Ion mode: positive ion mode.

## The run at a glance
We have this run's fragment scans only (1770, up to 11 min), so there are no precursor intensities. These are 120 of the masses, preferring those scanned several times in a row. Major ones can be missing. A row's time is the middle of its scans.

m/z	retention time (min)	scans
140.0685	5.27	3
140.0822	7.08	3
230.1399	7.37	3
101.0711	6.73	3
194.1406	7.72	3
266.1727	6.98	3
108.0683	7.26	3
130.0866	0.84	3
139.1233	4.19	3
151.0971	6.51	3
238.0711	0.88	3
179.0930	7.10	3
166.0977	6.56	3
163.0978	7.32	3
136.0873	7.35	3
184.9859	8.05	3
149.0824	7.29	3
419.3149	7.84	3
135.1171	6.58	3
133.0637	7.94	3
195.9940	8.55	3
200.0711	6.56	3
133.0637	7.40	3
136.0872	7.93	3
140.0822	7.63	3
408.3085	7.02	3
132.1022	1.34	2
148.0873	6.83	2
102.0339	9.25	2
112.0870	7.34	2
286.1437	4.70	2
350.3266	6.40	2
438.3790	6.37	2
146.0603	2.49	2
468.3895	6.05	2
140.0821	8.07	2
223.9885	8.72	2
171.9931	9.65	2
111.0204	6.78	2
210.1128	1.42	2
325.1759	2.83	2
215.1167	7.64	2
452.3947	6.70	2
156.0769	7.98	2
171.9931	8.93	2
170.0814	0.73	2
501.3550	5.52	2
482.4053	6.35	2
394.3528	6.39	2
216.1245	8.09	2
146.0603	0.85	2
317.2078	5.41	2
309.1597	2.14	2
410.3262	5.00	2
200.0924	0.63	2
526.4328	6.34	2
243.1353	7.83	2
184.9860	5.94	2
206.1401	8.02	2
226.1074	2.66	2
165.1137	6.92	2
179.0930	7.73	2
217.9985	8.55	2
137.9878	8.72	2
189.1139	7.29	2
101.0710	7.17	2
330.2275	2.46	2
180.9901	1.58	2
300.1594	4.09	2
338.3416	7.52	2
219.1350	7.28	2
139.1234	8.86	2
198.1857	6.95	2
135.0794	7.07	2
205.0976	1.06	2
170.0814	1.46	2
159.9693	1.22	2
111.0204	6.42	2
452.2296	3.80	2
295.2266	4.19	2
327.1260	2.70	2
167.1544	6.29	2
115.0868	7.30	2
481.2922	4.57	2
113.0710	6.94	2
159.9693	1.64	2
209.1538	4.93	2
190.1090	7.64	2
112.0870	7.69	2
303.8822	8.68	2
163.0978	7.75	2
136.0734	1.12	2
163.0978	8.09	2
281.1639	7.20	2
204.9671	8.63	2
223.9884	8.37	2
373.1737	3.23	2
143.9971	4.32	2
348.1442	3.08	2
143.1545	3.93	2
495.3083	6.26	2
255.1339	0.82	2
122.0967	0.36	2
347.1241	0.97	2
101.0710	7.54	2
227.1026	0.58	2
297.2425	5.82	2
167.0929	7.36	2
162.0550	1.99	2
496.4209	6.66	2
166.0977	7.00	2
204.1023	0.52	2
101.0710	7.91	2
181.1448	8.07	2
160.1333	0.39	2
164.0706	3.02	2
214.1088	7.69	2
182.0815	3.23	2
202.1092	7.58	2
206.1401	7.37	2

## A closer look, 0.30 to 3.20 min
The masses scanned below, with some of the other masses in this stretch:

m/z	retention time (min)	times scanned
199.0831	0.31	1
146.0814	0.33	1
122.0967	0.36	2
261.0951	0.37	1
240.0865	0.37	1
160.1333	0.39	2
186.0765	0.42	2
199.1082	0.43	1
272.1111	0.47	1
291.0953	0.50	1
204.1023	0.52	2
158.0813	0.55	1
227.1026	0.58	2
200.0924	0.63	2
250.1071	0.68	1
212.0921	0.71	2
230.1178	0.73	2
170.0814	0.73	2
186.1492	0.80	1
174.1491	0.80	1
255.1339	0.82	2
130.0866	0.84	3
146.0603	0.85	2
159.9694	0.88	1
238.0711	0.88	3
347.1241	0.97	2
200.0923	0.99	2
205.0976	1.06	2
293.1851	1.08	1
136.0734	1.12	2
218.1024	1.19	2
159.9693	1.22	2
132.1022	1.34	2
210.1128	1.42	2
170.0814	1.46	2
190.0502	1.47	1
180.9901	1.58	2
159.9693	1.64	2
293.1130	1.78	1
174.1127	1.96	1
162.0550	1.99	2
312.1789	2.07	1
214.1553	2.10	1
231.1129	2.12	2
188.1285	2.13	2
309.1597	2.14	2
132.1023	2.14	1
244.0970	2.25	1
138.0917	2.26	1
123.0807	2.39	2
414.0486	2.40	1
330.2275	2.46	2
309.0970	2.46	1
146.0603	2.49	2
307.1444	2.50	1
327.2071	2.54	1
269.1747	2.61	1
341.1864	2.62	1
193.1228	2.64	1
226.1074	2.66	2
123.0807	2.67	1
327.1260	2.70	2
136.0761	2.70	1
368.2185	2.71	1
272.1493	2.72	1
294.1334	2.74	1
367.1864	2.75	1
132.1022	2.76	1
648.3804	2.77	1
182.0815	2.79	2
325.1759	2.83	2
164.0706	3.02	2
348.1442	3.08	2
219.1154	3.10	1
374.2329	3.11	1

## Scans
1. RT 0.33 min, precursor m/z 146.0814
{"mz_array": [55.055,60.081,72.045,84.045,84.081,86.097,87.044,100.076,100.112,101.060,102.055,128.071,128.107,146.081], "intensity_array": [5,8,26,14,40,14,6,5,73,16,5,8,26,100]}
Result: Ion C6H12NO3+, likely [M+H]+ of C6H11NO3; structure open.
Peak assignments:
  146.081 precursor
  128.071 C6H10NO2+ loss of H2O
  102.055 C4H8NO2+ loss of C2H4O
  101.060 C5H9O2+ loss of CH3NO
  100.076 C5H10NO+ loss of CH2O2
  87.044 C4H7O2+ loss of C2H5NO
  84.081 C5H10N+ loss of CH2O3
  84.045 C4H6NO+ loss of C2H6O2
  72.045 C3H6NO+ loss of C3H6O2
  60.081 C3H10N+ loss of C3H2O3
  55.055 C4H7+ loss of C2H5NO3

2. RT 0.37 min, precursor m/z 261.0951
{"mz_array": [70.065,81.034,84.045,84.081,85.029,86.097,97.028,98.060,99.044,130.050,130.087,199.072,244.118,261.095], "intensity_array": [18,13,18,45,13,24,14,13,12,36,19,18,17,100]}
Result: Small ions: 130.087 C6H12NO2+, 130.050 C5H8NO3+, 99.044 C5H7O2+, 98.060 C5H8NO+, 97.028 C5H5O2+, 86.097 C5H12N+, 85.029 C4H5O2+, 84.081 C5H10N+, 84.045 C4H6NO+, 81.034 C5H5O+, 70.065 C4H8N+. Formula: undetermined. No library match.

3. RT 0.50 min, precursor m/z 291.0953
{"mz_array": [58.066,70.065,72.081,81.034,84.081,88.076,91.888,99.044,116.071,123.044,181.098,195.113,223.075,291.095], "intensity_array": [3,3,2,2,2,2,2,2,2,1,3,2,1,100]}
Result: Ion C12H16N2NaO5+, likely [M+Na]+ of C12H16N2O5; structure open. Another ion of the same compound would help confirm this.
Peak assignments:
  291.095 precursor
  195.113 C10H15N2O2+ loss of C2HNaO3
  181.098 C9H13N2O2+ loss of C3H3NaO3
  123.044 C7H7O2+ loss of C5H9N2NaO3
  116.071 C5H10NO2+ loss of C7H6NNaO3
  99.044 C5H7O2+ loss of C7H9N2NaO3
  88.076 C4H10NO+
  84.081 C5H10N+
  81.034 C5H5O+
  72.081 C4H10N+
  70.065 C4H8N+
  58.066 C3H8N+

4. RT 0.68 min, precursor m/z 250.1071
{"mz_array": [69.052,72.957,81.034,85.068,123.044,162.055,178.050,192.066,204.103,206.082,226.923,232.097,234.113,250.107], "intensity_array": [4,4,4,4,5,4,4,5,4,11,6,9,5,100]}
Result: Ion formula probably C13H16NO4+.
Peak assignments:
  250.107 precursor
  232.097 C13H14NO3+ loss of H2O
  206.082 C11H12NO3+ loss of C2H4O
  204.103 C12H14NO2+ loss of CH2O2
  192.066 C10H10NO3+ loss of C3H6O
  178.050 C9H8NO3+ loss of C4H8O
  162.055 C9H8NO2+ loss of C4H8O2
  123.044 C7H7O2+ loss of C6H9NO2
  81.034 C5H5O+ loss of C8H11NO3

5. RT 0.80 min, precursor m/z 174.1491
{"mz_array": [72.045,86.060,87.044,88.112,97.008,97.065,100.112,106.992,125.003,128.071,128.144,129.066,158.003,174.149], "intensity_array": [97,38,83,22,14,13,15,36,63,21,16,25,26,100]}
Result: Ion C9H20NO2+, likely [M+H]+ of C9H19NO2; structure open.
Structure candidates for C9H19NO2 [M+H]+, most likely first:
  4-(pentylamino)butanoic acid, CCCCCNCCCC(=O)O (0.28)
  4-(pentan-2-ylamino)butanoic acid, CCCC(C)NCCCC(=O)O (0.04)
  2-methyl-2-(3-methylbutylamino)propanoic acid, CC(C)CCNC(C)(C)C(=O)O (0.03)
  not listed (0.65)
Peak assignments:
  174.149 precursor
  128.144 C8H18N+ loss of CH2O2
  100.112 C6H14N+ loss of C3H6O2
  97.065 C6H9O+
  88.112 C5H14N+ loss of C4H6O2
  87.044 C4H7O2+ loss of C5H13N
  86.060 C4H8NO+ loss of C5H12O
  72.045 C3H6NO+ loss of C6H14O

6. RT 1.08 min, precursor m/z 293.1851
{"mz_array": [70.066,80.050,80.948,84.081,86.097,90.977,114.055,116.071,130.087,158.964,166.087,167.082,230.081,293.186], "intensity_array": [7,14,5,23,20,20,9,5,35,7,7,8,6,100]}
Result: Small ions: 167.082 C8H11N2O2+, 166.087 C9H12NO2+, 130.087 C6H12NO2+, 116.071 C5H10NO2+, 114.055 C5H8NO2+, 86.097 C5H12N+, 84.081 C5H10N+, 80.050 C5H6N+, 70.066 C4H8N+. Tentative formulas, best first: C16H25N2O3+ 0.26. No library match.

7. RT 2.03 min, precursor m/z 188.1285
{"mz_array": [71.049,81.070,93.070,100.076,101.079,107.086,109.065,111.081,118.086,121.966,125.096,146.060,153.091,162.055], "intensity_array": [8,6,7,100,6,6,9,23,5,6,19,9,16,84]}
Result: The ion is C9H18NO3+.
Peak assignments:
  153.091 C9H13O2+ loss of H2O + NH3
  125.096 C8H13O+ loss of CH5NO2
  118.086 C5H12NO2+ loss of C4H6O
  111.081 C7H11O+ loss of C2H7NO2
  109.065 C7H9O+
  107.086 C8H11+
  100.076 C5H10NO+ loss of C4H8O2
  93.070 C7H9+
  81.070 C6H9+ loss of C3H9NO3
  71.049 C4H7O+ loss of C5H11NO2

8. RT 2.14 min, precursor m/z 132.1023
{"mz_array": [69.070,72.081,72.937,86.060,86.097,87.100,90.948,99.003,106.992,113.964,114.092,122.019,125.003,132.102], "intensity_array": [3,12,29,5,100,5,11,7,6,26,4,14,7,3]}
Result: Ion C6H14NO2+, likely [M+H]+ of C6H13NO2; structure open.
Structure candidates for C6H13NO2 [M+H]+, most likely first:
  Leucine, CC(C)CC(N)C(=O)O (0.29)
  Isoleucine, CCC(C)C(N)C(=O)O (0.12)
  Norleucine, CCCCC(N)C(=O)O (0.05)
  not listed (0.54)
Peak assignments:
  132.102 precursor
  114.092 C6H12NO+ loss of H2O
  86.097 C5H12N+ loss of CH2O2
  86.060 C4H8NO+ loss of C2H6O
  72.081 C4H10N+ loss of C2H4O2

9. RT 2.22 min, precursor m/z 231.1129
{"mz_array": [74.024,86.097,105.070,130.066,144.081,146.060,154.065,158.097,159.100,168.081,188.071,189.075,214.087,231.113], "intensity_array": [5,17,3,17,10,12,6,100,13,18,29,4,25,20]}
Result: Putatively Tetrahydroharman-3-carboxylic acid (C13H14N2O2, [M+H]+): c12ccccc1[nH]c1c2CC(C(=O)O)NC1C.
Peak assignments:
  231.113 precursor
  214.087 C13H12NO2+ loss of NH3
  188.071 C11H10NO2+ loss of C2H5N
  168.081 C12H10N+ loss of CH5NO2
  158.097 C11H12N+ loss of C2H3NO2
  154.065 C11H8N+ loss of C2H7NO2
  146.060 C9H8NO+ loss of C4H7NO
  144.081 C10H10N+ loss of C3H5NO2
  130.066 C9H8N+ indolylmethyl (quinolinium)
  74.024 C2H4NO2+ loss of C11H11N

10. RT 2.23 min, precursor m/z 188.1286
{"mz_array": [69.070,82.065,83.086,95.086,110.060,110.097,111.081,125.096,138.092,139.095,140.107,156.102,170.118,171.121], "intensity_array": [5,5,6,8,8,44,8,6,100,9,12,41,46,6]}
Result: Ion C9H18NO3+, likely [M+H]+ of C9H17NO3; structure open.
Peak assignments:
  170.118 C9H16NO2+ loss of H2O
  156.102 C8H14NO2+ loss of CH4O
  140.107 C8H14NO+ loss of CH4O2
  138.092 C8H12NO+
  125.096 C8H13O+ loss of CH5NO2
  111.081 C7H11O+ loss of C2H7NO2
  110.097 C7H12N+ loss of C2H6O3
  110.060 C6H8NO+
  95.086 C7H11+ loss of C2H7NO3
  83.086 C6H11+ loss of C3H7NO3
  82.065 C5H8N+ loss of C4H10O3
  69.070 C5H9+ loss of C4H9NO3

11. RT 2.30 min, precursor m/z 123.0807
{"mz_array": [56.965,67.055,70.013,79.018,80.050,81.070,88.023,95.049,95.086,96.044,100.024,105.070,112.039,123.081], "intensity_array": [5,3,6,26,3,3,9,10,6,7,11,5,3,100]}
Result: Ion C8H11O+, likely [M+H]+ of C8H10O; structure open.
Peak assignments:
  123.081 precursor
  105.070 C8H9+ loss of H2O
  95.086 C7H11+ loss of CO
  95.049 C6H7O+ loss of C2H4
  81.070 C6H9+ loss of C2H2O
  79.018 C5H3O+ loss of C3H8
  67.055 C5H7+ loss of C3H4O

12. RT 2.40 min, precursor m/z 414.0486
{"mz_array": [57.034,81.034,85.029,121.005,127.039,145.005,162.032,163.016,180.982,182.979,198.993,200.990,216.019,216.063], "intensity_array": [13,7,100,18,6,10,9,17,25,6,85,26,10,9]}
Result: Formula C12H19Cl3O8, ion [M+NH4]+. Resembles Sucralose (OCC1OC(OC2(CCl)OC(CCl)C(O)C2O)C(O)C(O)C1Cl) but not peak for peak; possibly an isomer.
Peak assignments:
  198.993 C6H9Cl2O3+
  180.982 C6H7Cl2O2+
  163.016 C6H8ClO3+
  162.032 C6H9ClNO2+
  145.005 C6H6ClO2+
  127.039 C6H7O3+
  121.005 C4H6ClO2+
  85.029 C4H5O2+

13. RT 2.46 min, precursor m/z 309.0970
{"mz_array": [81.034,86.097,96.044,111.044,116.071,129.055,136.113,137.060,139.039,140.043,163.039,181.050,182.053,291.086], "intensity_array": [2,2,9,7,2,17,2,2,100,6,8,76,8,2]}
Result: Ion formula probably C15H17O7+.
Peak assignments:
  181.050 C9H9O4+ loss of C6H8O3
  163.039 C9H7O3+ loss of C6H10O4
  139.039 C7H7O3+ loss of C8H10O4
  129.055 C6H9O3+ loss of C9H8O4
  111.044 C6H7O2+ loss of C9H10O5

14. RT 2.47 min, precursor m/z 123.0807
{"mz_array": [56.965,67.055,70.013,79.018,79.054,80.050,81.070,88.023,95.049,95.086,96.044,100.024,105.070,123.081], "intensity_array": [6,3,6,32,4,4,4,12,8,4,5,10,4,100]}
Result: Ion C8H11O+, likely [M+H]+ of C8H10O; structure open.
Peak assignments:
  123.081 precursor
  105.070 C8H9+ loss of H2O
  95.086 C7H11+ loss of CO
  95.049 C6H7O+ loss of C2H4
  81.070 C6H9+ loss of C2H2O
  79.054 C6H7+ loss of C2H4O
  79.018 C5H3O+ loss of C3H8
  67.055 C5H7+ loss of C3H4O

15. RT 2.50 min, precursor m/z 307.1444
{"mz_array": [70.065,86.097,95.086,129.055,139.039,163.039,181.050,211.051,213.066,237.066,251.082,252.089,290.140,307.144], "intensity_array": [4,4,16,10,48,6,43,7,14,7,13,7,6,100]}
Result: Precursor loses C4H8 to 251.082. Small ions: 95.086 C7H11+, 86.097 C5H12N+, 70.065 C4H8N+. Formula: undetermined. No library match.

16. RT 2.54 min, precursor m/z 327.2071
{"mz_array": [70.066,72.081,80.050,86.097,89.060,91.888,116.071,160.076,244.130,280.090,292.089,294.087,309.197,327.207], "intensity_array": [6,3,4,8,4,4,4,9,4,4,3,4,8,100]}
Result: Ion formula probably C20H27N2O2+.
Structure candidates for C20H26N2O2 [M+H]+, most likely first:
  hydroquinidine, CCC1CN2CCC1CC2C(O)c1ccnc2ccc(OC)cc12 (0.26)
  not listed (0.74)
Peak assignments:
  327.207 precursor
  309.197 C20H25N2O+ loss of H2O
  160.076 C10H10NO+ loss of C10H17NO
  116.071 C5H10NO2+
  86.097 C5H12N+
  80.050 C5H6N+
  72.081 C4H10N+
  70.066 C4H8N+

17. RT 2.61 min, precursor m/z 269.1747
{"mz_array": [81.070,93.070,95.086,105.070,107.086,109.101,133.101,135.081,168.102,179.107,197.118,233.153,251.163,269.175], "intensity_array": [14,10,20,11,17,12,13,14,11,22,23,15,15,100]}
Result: Formula only (level 4): ion C15H25O4+; adduct uncertain.
Peak assignments:
  269.175 precursor
  233.153 C15H21O2+ loss of 2 H2O
  197.118 C11H17O3+ loss of C4H8O
  179.107 C11H15O2+ loss of C4H10O2
  135.081 C9H11O+ loss of C6H14O3
  133.101 C10H13+ loss of C5H12O4
  109.101 C8H13+ loss of C7H12O4
  107.086 C8H11+ loss of C7H14O4
  105.070 C8H9+ loss of C7H16O4
  95.086 C7H11+ loss of C8H14O4
  93.070 C7H9+ loss of C8H16O4
  81.070 C6H9+ loss of C9H16O4

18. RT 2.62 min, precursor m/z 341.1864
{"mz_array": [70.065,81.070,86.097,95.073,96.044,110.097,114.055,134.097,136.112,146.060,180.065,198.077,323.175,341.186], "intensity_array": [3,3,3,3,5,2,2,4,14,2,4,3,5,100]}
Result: Ion C20H25N2O3+, likely [M+H]+ of C20H24N2O3; structure open.
Structure candidates for C20H24N2O3 [M+H]+, most likely first:
  Quinine N-Oxide, C=CC1C[N+]2([O-])CCC1CC2C(O)c1ccnc2ccc(OC)cc12 (0.21)
  C=CC1CN2CCC1CC2C(O)c1cc[n+]([O-])c2ccc(OC)cc12 (0.12)
  C=CC1CN2CCC1CC2C(O)C1=c2cc(OC)ccc2=NC(=O)C1 (0.06)
  C=CC1CN2CCC1CC2C(O)c1cc(=O)[nH]c2ccc(OC)cc12 (0.06)
  C=CC1CN2CCC1CC2C(O)C1=c2cc(OC)ccc2=NCC1=O (0.03)
  not listed (0.52)
Peak assignments:
  341.186 precursor
  323.175 C20H23N2O2+ loss of H2O
  180.065 C9H10NO3+ loss of C11H15N
  146.060 C9H8NO+ loss of C11H17NO2
  136.112 C9H14N+
  134.097 C9H12N+
  114.055 C5H8NO2+
  110.097 C7H12N+
  96.044 C5H6NO+
  86.097 C5H12N+
  81.070 C6H9+
  70.065 C4H8N+

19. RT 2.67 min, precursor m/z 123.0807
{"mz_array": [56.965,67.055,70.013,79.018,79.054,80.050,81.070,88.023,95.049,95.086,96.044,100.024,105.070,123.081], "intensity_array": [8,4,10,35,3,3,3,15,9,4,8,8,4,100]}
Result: Ion C8H11O+, likely [M+H]+ of C8H10O; structure open.
Peak assignments:
  123.081 precursor
  105.070 C8H9+ loss of H2O
  95.086 C7H11+ loss of CO
  95.049 C6H7O+ loss of C2H4
  81.070 C6H9+ loss of C2H2O
  79.054 C6H7+ loss of C2H4O
  79.018 C5H3O+ loss of C3H8
  67.055 C5H7+ loss of C3H4O

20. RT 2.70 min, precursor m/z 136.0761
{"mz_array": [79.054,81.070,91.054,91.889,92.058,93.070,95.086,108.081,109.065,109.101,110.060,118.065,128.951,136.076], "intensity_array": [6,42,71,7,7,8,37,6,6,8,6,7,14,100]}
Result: The ion is C8H10NO+.
Peak assignments:
  136.076 precursor
  118.065 C8H8N+ loss of H2O
  110.060 C6H8NO+ loss of C2H2
  109.065 C7H9O+ loss of HCN
  108.081 C7H10N+ loss of CO
  93.070 C7H9+ loss of HNCO
  91.054 C7H7+ loss of CH3NO
  81.070 C6H9+ loss of C2HNO
  79.054 C6H7+ loss of C2H3NO

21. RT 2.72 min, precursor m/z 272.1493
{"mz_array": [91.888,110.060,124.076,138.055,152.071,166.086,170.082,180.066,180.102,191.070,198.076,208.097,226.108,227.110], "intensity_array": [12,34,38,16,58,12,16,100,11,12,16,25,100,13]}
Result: Ion C13H22NO5+, likely [M+H]+ of C13H21NO5; structure open.
Peak assignments:
  226.108 C11H16NO4+ loss of C2H6O
  208.097 C11H14NO3+
  198.076 C9H12NO4+ loss of C4H10O
  191.070 C11H11O3+
  180.102 C10H14NO2+ loss of C3H8O3
  170.082 C8H12NO3+ loss of C5H10O2
  166.086 C9H12NO2+ loss of C4H10O3
  152.071 C8H10NO2+ loss of C5H12O3
  138.055 C7H8NO2+ loss of C6H14O3
  124.076 C7H10NO+ loss of C6H12O4
  110.060 C6H8NO+ loss of C7H14O4

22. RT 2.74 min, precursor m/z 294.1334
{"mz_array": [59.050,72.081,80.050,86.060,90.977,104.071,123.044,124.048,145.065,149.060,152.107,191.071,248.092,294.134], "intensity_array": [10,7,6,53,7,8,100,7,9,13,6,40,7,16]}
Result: The ion is C15H20NO5+.
Peak assignments:
  294.134 precursor
  248.092 C13H14NO4+ loss of C2H6O
  191.071 C11H11O3+ loss of C4H9NO2
  152.107 C9H14NO+ loss of C6H6O4
  149.060 C9H9O2+ loss of C6H11NO3
  145.065 C10H9O+ loss of C5H11NO4
  123.044 C7H7O2+ loss of C8H13NO3
  104.071 C4H10NO2+ loss of C11H10O3
  86.060 C4H8NO+
  80.050 C5H6N+
  72.081 C4H10N+
  59.050 C3H7O+

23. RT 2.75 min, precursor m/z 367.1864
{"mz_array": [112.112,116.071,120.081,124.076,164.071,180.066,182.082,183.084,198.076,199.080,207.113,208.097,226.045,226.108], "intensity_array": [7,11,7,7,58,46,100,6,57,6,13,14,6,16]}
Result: Ion formula probably C18H27N2O6+.
Peak assignments:
  226.108 C11H16NO4+ loss of C7H11NO2
  208.097 C11H14NO3+ loss of C7H13NO3
  207.113 C11H15N2O2+ loss of C7H12O4
  198.076 C9H12NO4+ loss of C9H15NO2
  182.082 C9H12NO3+ loss of C9H15NO3
  180.066 C9H10NO3+ loss of C9H17NO3
  164.071 C9H10NO2+
  124.076 C7H10NO+
  120.081 C8H10N+
  116.071 C5H10NO2+
  112.112 C7H14N+

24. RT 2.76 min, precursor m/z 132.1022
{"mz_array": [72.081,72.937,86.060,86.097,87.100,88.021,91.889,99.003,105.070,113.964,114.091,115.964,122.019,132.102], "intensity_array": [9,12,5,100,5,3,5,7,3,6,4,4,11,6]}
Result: Ion C6H14NO2+, likely [M+H]+ of C6H13NO2; structure open.
Structure candidates for C6H13NO2 [M+H]+, most likely first:
  Leucine, CC(C)CC(N)C(=O)O (0.14)
  Isoleucine, CCC(C)C(N)C(=O)O (0.12)
  Norleucine, CCCCC(N)C(=O)O (0.05)
  not listed (0.69)
Peak assignments:
  132.102 precursor
  86.097 C5H12N+ loss of CH2O2
  86.060 C4H8NO+ loss of C2H6O
  72.081 C4H10N+ loss of C2H4O2

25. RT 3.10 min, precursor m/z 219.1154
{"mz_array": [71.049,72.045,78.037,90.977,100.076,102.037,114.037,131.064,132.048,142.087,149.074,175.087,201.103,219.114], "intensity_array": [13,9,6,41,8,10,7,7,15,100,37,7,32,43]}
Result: Ion C9H19N2O2S+, likely [M+H]+ of C9H18N2O2S; structure open.
Structure candidates for C9H18N2O2S [M+H]+, most likely first:
  CC(C)C(=O)NCCC(=O)NCCS (in silico) (0.16)
  N-[3-oxo-3-(2-sulfanylethylamino)propyl]butanamide, CCCC(=O)NCCC(=O)NCCS (0.08)
  not listed (0.76)
Peak assignments:
  149.074 C5H13N2OS+ loss of C4H6O
  142.087 C7H12NO2+ loss of C2H7NS
  132.048 C5H10NOS+ loss of C4H9NO
  131.064 C5H11N2S+ loss of C4H8O2
  114.037 C5H8NS+ loss of C4H11NO2
  102.037 C4H8NS+ loss of C5H11NO2
  100.076 C5H10NO+ loss of C4H9NOS
  78.037 C2H8NS+ loss of C7H11NO2
  72.045 C3H6NO+ loss of C6H13NOS
  71.049 C4H7O+ loss of C5H12N2OS

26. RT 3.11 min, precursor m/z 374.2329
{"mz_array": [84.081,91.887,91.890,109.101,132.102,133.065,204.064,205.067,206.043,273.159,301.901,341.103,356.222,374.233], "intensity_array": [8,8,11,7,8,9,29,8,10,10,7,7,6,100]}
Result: Ion formula probably C22H32NO4+. Another ion of the same compound would help confirm this.

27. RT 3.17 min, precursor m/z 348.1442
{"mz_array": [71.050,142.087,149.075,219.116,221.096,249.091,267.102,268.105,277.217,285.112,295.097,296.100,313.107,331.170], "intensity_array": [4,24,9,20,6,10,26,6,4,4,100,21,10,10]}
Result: The ion is C18H22NO6+.
Peak assignments:
  313.107 C18H17O5+ loss of H2O + NH3
  295.097 C18H15O4+ loss of 2 H2O + NH3
  267.102 C17H15O3+
  249.091 C17H13O2+
  221.096 C16H13O+
  219.116 C17H15+
  71.050 C4H7O+

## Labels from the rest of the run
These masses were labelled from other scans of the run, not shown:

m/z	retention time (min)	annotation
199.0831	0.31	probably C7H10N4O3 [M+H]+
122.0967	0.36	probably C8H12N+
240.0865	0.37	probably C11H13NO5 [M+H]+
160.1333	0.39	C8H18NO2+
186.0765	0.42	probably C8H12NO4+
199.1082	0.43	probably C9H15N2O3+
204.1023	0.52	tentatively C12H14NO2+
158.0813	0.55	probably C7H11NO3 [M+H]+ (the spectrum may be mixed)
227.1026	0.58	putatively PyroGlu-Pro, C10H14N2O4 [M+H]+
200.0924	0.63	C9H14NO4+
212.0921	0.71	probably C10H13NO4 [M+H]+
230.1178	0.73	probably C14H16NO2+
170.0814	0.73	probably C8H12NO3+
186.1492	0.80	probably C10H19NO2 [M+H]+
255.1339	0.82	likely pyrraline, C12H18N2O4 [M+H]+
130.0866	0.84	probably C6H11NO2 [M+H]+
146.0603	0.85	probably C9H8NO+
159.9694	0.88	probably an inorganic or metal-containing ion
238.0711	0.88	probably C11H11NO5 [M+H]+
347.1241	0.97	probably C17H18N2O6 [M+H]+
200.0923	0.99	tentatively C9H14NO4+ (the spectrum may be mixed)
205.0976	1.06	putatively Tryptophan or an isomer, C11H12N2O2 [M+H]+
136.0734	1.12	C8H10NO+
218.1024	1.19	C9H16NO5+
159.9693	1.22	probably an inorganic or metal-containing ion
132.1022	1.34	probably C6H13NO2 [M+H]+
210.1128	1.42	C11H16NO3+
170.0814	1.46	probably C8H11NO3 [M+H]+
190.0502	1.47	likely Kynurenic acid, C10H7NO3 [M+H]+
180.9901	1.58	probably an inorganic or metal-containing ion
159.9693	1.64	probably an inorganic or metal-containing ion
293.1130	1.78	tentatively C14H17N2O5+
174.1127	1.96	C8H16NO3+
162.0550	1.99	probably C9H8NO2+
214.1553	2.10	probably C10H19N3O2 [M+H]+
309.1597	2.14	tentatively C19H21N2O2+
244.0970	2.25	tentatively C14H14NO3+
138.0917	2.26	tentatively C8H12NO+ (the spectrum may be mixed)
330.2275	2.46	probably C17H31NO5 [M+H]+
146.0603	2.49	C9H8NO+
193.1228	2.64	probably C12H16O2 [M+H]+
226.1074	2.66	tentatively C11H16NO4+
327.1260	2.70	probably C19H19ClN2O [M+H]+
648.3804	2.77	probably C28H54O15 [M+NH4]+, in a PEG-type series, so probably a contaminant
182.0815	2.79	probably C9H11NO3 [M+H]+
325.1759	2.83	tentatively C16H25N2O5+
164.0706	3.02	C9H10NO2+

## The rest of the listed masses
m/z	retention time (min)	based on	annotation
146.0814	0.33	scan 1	probably C6H11NO3 [M+H]+
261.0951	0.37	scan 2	unknown
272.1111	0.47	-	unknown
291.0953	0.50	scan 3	probably C12H16N2O5 [M+Na]+
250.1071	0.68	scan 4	tentatively C13H16NO4+
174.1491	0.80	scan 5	probably C9H19NO2 [M+H]+
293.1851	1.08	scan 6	unknown
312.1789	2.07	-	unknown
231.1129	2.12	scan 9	putatively Tetrahydroharman-3-carboxylic acid, C13H14N2O2 [M+H]+
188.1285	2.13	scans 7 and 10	probably C9H17NO3 [M+H]+
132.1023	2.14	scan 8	probably C6H13NO2 [M+H]+
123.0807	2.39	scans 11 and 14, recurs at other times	probably C8H10O [M+H]+ (perhaps background, or a peak's tail)
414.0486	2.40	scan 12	tentatively Sucralose or an isomer, C12H19Cl3O8 [M+NH4]+
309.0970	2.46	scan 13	tentatively C15H17O7+
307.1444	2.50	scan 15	unknown
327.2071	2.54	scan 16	tentatively C20H27N2O2+
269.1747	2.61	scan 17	C15H25O4+
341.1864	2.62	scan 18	probably C20H24N2O3 [M+H]+
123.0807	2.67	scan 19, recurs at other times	probably C8H10O [M+H]+ (perhaps background, or a peak's tail)
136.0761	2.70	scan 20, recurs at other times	C8H10NO+ (perhaps background, or a peak's tail)
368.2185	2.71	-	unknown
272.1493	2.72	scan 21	probably C13H21NO5 [M+H]+
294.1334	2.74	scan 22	C15H20NO5+
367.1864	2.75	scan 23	tentatively C18H27N2O6+
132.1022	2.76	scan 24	probably C6H13NO2 [M+H]+
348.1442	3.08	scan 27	C18H22NO6+
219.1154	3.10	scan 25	probably C9H18N2O2S [M+H]+
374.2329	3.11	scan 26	tentatively C22H32NO4+